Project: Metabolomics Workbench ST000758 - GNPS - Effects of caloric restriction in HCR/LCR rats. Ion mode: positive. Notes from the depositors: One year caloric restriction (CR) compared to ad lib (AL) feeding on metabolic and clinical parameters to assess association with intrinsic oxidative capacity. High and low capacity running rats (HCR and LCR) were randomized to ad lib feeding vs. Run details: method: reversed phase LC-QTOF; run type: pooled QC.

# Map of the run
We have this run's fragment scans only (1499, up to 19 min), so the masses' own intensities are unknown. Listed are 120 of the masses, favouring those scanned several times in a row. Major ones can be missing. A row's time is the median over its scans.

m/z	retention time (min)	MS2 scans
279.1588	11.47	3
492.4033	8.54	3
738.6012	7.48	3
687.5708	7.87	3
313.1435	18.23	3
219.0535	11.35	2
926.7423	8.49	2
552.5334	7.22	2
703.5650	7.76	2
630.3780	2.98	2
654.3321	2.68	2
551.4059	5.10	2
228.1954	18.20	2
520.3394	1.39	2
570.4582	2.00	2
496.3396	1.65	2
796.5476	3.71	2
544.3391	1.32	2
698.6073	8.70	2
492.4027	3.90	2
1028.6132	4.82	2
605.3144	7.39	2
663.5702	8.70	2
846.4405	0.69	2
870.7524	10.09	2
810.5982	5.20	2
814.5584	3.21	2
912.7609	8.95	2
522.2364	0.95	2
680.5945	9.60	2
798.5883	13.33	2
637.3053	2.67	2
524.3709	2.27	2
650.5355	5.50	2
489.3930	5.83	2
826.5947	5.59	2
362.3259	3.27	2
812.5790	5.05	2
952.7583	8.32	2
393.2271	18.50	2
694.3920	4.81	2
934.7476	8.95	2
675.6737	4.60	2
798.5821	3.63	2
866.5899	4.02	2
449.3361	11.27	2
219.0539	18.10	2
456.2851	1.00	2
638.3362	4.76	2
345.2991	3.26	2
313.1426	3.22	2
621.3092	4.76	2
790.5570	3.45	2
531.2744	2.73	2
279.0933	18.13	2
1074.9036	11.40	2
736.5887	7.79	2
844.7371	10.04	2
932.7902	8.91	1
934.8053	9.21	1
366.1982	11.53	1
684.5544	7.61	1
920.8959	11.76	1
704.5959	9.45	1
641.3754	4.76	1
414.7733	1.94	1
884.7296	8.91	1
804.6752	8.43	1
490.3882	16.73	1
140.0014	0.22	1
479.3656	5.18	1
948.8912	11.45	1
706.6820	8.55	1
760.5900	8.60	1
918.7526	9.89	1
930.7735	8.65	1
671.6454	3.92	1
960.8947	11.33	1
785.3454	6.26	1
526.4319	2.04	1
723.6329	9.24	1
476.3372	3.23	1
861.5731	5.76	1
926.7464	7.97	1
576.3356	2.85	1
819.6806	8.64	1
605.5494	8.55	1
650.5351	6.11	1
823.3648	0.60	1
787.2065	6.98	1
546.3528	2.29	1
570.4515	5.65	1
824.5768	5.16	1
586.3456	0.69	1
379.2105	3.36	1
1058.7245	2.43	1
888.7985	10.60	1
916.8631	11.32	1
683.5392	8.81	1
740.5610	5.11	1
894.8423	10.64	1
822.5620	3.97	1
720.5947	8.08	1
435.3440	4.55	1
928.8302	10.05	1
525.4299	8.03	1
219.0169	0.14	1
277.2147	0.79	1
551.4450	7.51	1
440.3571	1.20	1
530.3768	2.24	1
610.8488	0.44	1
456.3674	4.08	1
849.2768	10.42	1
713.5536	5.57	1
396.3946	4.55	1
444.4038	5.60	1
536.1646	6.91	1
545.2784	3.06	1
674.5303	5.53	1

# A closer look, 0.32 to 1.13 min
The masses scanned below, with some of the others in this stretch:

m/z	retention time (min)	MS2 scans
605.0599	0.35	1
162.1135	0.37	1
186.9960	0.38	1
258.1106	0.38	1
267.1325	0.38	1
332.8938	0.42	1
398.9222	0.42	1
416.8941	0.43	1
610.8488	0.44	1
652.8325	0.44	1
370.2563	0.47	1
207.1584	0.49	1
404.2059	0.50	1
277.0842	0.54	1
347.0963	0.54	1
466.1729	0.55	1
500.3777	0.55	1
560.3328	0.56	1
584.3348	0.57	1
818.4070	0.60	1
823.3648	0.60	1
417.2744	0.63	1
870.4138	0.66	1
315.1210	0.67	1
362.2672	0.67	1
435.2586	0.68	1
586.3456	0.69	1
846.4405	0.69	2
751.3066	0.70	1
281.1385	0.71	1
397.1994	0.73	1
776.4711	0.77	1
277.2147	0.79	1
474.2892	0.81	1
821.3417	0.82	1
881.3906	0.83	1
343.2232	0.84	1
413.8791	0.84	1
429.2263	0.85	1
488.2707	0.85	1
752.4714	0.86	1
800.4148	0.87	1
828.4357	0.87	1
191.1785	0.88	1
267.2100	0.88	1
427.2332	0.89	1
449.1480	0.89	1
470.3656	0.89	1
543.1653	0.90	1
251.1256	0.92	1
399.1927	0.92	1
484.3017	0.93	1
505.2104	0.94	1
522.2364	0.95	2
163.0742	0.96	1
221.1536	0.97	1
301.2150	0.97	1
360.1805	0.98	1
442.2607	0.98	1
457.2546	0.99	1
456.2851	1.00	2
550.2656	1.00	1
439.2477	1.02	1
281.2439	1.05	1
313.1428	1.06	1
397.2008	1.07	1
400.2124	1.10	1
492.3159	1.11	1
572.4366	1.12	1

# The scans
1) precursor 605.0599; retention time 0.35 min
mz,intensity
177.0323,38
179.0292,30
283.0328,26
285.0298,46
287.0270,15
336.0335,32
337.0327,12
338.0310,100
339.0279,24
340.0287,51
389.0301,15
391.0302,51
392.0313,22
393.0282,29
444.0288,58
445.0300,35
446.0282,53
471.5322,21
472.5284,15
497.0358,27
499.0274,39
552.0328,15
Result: Likely inorganic or metal-containing ion. A better scan would help confirm this.

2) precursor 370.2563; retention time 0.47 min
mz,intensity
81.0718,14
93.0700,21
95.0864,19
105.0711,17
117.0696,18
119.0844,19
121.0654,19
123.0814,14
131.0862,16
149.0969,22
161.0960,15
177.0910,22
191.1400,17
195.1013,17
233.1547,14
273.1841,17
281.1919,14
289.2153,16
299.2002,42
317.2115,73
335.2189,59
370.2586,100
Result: Likely formula C20H32O5 ([M+NH4]+, ion C20H36NO5+).
Peaks:
  370.2586 C20H36NO5+ precursor
  317.2115 C20H29O3+
  299.2002 C20H27O2+
  289.2153 C19H29O2+
  281.1919 C20H25O+
  273.1841 C18H25O2+
  195.1013 C11H15O3+
  177.0910 C11H13O2+
  161.0960 C11H13O+
  149.0969 C10H13O+
  131.0862 C10H11+
  123.0814 C8H11O+
  121.0654 C8H9O+
  117.0696 C9H9+
  105.0711 C8H9+
  95.0864 C7H11+
  93.0700 C7H9+
Ranked candidates for C20H32O5 [M+NH4]+:
  Thromboxane A2, CCCCCC(O)C=CC1OC2CC(O2)C1CC=CCCCC(=O)O, p=47%
  levuglandin E2, CCCCCC(O)C=CC(C=O)C(CC=CCCCC(=O)O)C(C)=O, p=6%
  CCCCCC=CCC(O)C=CC1C(=O)CC(O)C1CCCC(=O)O, p=5%
  something else, p=42%

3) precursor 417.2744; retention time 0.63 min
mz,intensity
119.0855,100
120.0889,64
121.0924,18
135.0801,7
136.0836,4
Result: By mass alone: 119.0855 C9H11+. Tentative formulas, best first: C24H37N2O4+ 0.40. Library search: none.

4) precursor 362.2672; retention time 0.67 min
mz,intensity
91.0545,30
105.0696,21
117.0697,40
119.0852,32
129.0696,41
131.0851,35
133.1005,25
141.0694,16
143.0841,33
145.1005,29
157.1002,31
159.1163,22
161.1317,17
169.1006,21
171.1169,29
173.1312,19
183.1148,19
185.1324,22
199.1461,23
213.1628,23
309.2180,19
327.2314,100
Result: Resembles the [M+NH4]+ spectrum of Iloprost (CC#CCC(C)C(O)C=CC1C(O)CC2CC(=CCCCC(=O)O)CC21, m/z 378.2639); the precursor differs by -O. Formula C22H32O3, [M+NH4]+. The formula is firmer than the structure.
Peaks:
  327.2314 C22H31O2+
  185.1324 C14H17+
  171.1169 C13H15+
  169.1006 C13H13+
  161.1317 C12H17+
  159.1163 C12H15+
  145.1005 C11H13+
  141.0694 C11H9+
  133.1005 C10H13+
  131.0851 C10H11+
  129.0696 C10H9+
  119.0852 C9H11+
  117.0697 C9H9+
  105.0696 C8H9+
  91.0545 C7H7+

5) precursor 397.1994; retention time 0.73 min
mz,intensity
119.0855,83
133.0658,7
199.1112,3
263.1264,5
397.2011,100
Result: Composition C24H29O5+; not identified further.
Peaks:
  397.2011 C24H29O5+ precursor
  263.1264 C15H19O4+
  133.0658 C9H9O+
  119.0855 C9H11+
Ranked candidates for C24H30O6 [M+H-H2O]+:
  Dimethyldibenzylidene sorbitol, Cc1ccc(C2OC3COC(c4ccc(C)c(C)c4)OC3C(C(O)CO)O2)cc1C, p=21%
  Cc1ccc(C)c(C2OC3COC(c4cc(C)ccc4C)OC3C(C(O)CO)O2)c1, p=7%
  something else, p=72%

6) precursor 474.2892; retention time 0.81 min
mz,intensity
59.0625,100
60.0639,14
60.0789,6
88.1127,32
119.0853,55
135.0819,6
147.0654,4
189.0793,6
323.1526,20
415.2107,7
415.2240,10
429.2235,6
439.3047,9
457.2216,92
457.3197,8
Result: By mass alone: 119.0853 C9H11+, 88.1127 C5H14N+. Formula: undetermined. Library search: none.

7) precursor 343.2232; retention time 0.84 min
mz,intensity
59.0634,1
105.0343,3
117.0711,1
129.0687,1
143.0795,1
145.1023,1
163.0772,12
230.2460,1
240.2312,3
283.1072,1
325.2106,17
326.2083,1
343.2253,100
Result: Composition C20H32NaO3+; not identified further. Another ion of the same compound would help confirm this.

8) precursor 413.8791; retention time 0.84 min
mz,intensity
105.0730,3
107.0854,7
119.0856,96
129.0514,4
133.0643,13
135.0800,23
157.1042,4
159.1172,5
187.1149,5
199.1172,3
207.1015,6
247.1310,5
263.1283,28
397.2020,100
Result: By mass alone: 119.0856 C9H11+, 107.0854 C8H11+. Formula: undetermined. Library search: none.

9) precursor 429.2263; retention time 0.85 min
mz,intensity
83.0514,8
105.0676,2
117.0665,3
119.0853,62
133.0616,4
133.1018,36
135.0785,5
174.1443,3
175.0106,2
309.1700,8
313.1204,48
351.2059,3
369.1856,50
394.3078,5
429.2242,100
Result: By mass alone: 133.1018 C10H13+, 119.0853 C9H11+. Formula: undetermined. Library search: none.

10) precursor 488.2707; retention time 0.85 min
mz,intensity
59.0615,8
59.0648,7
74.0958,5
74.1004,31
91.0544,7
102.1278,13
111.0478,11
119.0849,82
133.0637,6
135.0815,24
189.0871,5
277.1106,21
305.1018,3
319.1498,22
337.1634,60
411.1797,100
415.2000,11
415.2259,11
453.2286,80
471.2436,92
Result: Losses from the precursor: NH3 to 471.2436. By mass alone: 135.0815 C9H11O+, 102.1278 C6H16N+, 91.0544 C7H7+, 59.0615 C2H7N2+. Formula: undetermined. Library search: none.

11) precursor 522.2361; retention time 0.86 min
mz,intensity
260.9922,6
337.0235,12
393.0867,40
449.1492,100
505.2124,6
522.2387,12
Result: Tentative formulas, best first: C23H40NO10S+ 0.58. If C23H40NO10S+: fragment formulas: 505.2124 C23H37O10S+, 449.1492 C19H29O10S+, 393.0867 C15H21O10S+, 337.0235 C11H13O10S+, 260.9922 C5H9O10S+. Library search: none.

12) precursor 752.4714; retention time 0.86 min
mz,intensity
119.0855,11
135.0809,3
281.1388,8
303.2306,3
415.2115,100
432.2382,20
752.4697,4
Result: By mass alone: 119.0855 C9H11+. Tentative formulas, best first: C37H71NO12P+ 0.25; C44H66NO9+ 0.11. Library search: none.

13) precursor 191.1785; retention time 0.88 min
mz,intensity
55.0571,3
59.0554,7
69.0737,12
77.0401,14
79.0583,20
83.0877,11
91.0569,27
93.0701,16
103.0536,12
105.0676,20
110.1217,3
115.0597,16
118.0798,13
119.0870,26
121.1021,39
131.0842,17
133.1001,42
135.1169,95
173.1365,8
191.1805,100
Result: Composition C14H23+; not identified further. A better scan would help confirm this.

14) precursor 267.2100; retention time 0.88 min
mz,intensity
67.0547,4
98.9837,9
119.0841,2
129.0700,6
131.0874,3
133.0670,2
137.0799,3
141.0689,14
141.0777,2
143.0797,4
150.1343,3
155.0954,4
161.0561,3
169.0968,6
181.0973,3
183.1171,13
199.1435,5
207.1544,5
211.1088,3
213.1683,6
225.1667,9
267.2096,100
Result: Ion formula probably C20H27+.

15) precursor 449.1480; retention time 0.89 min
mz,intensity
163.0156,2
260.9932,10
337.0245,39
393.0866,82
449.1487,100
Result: Ion formula probably C19H31O8P2+. A better scan would help confirm this.
Peaks:
  449.1487 C19H31O8P2+ precursor
  393.0866 C15H23O8P2+
  337.0245 C11H15O8P2+
  260.9932 C5H11O8P2+
Ranked candidates for C19H30O8P2 [M+H]+:
  CC(C)(C)c1ccc(OP2(=O)OCC3(COP(=O)(O)OC3)CO2)c(C(C)(C)C)c1, p=32%
  something else, p=68%

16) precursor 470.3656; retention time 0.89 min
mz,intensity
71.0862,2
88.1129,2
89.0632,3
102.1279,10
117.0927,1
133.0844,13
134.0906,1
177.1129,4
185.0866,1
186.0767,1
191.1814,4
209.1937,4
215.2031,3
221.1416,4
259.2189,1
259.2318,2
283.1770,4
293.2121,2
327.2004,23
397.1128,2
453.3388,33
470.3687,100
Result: Ion formula probably C23H52NO8+.

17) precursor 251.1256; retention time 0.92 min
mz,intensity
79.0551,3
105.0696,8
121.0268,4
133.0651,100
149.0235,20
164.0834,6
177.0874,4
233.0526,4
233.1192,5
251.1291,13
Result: Likely formula C14H18O4 ([M+H]+, ion C14H19O4+). Class: Benzene and substituted derivatives.
Peaks:
  251.1291 C14H19O4+ precursor
  149.0235 C8H5O3+
  133.0651 C9H9O+
  105.0696 C8H9+

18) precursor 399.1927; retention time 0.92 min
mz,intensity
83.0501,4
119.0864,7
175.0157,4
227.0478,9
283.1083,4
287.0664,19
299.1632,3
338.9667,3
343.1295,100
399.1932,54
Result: By mass alone: 119.0864 C9H11+. Tentative formulas, best first: C20H32O6P+ 0.44; C25H28NaO3+ 0.10. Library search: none.

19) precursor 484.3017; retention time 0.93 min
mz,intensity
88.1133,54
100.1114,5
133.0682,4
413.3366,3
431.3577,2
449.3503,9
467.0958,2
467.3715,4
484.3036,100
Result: By mass alone: 100.1114 C6H14N+, 88.1133 C5H14N+. Formula: undetermined. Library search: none.

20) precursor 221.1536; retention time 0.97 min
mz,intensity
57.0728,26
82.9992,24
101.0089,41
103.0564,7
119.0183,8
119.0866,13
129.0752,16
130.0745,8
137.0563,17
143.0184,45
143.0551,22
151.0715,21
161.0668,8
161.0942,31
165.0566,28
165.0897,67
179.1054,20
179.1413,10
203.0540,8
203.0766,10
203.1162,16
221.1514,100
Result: By mass alone: 119.0866 C9H11+. Formula: undetermined. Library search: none.

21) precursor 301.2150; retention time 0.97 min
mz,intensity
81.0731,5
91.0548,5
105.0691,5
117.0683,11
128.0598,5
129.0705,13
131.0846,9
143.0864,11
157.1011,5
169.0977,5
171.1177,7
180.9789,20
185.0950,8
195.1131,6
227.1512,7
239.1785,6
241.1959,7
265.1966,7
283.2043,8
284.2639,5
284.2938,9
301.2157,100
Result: Composition C20H29O2+; not identified further.

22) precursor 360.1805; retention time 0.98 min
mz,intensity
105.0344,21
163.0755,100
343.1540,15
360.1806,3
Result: Tentatively Di(propylene glycol) dibenzoate, CC(COCC(C)OC(=O)c1ccccc1)OC(=O)c1ccccc1 or a related isomer (C20H22O5, [M+NH4]+).
Peaks:
  360.1806 C20H26NO5+ precursor
  343.1540 C20H23O5+
  163.0755 C10H11O2+
  105.0344 C7H5O+
Ranked candidates for C20H22O5 [M+NH4]+:
  Di(propylene glycol) dibenzoate, CC(COCC(C)OC(=O)c1ccccc1)OC(=O)c1ccccc1, p=40%
  3-(3-benzoyloxypropoxy)propyl benzoate, O=C(OCCCOCCCOC(=O)c1ccccc1)c1ccccc1, p=8%
  2-(2-benzoyloxypropoxy)propyl benzoate, CC(COC(=O)c1ccccc1)OCC(C)OC(=O)c1ccccc1, p=4%
  2-(1-benzoyloxypropan-2-yloxy)propyl benzoate, CC(COC(=O)c1ccccc1)OC(C)COC(=O)c1ccccc1, p=3%
  something else, p=45%

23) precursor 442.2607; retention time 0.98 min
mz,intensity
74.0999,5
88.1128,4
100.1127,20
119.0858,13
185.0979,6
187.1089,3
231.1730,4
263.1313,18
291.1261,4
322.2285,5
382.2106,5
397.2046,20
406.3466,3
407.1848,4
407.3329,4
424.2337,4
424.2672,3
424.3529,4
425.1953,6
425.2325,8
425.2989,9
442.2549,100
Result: Losses from the precursor: C2H7N to 397.2046. By mass alone: 119.0858 C9H11+, 100.1127 C6H14N+, 88.1128 C5H14N+. Tentative formulas, best first: C26H37ClN3O+ 0.16. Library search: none.

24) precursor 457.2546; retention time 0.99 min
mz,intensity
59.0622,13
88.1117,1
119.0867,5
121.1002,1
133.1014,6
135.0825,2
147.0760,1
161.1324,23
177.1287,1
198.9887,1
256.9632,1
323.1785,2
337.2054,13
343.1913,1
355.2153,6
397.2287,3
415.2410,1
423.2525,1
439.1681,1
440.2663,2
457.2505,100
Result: By mass alone: 161.1324 C12H17+, 133.1014 C10H13+, 119.0867 C9H11+, 88.1117 C5H14N+. Formula: undetermined. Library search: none.

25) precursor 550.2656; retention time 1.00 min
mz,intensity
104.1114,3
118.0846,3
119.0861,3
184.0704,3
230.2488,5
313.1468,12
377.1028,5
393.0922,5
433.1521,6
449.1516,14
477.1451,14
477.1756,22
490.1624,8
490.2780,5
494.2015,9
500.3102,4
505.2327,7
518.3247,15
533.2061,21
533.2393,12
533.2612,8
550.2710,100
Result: Losses from the precursor: NH3 to 533.2393. By mass alone: 119.0861 C9H11+. Formula: undetermined. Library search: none.

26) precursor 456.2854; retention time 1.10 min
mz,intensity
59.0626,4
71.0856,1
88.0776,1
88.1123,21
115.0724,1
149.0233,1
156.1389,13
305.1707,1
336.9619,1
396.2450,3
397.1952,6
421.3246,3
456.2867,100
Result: By mass alone: 156.1389 C9H18NO+, 88.1123 C5H14N+. Formula: undetermined. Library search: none.

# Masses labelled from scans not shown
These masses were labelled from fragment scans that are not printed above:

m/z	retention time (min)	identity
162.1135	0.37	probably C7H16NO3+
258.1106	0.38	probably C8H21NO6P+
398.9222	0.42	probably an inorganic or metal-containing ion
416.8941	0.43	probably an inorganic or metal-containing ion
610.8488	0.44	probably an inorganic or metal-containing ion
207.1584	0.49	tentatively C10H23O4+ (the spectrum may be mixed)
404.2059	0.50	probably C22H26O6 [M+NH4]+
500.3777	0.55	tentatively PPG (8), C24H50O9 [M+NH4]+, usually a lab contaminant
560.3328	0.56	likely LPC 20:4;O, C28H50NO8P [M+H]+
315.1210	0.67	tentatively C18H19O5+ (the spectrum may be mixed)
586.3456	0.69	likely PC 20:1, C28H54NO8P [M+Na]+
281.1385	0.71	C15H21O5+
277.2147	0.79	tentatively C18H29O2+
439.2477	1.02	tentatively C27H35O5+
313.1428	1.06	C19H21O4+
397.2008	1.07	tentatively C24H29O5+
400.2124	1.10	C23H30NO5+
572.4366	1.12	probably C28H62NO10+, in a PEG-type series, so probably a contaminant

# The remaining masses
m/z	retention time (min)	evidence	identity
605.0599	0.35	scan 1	probably an inorganic or metal-containing ion
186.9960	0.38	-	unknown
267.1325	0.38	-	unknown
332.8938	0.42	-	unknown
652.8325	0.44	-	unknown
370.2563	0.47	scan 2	probably C20H32O5 [M+NH4]+
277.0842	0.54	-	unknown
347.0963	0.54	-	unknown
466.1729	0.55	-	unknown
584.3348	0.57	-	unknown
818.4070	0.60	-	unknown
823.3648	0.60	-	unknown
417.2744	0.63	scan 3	unknown
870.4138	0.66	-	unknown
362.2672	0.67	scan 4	probably C22H32O3 [M+NH4]+
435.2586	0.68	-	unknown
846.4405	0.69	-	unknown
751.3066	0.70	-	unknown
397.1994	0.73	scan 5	C24H29O5+
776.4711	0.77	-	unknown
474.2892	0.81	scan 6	unknown
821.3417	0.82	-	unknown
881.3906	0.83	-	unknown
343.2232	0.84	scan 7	probably C20H32NaO3+
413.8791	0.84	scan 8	unknown
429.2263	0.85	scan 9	unknown
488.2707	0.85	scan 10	unknown
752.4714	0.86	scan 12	unknown
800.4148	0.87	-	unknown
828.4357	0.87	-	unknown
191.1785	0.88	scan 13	probably C14H23+
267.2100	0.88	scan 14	tentatively C20H27+
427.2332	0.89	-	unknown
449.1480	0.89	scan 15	tentatively C19H31O8P2+
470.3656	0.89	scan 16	tentatively C23H52NO8+
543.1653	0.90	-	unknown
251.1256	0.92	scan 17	probably C14H18O4 [M+H]+
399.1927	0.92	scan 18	unknown
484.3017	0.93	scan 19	unknown
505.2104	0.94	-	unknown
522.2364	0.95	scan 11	unknown
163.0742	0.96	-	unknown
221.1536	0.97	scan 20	unknown
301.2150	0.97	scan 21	probably C20H29O2+
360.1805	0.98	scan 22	tentatively Di(propylene glycol) dibenzoate or an isomer, C20H22O5 [M+NH4]+, usually a lab contaminant
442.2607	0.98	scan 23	unknown
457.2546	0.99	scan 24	unknown
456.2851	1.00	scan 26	unknown
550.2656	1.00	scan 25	unknown
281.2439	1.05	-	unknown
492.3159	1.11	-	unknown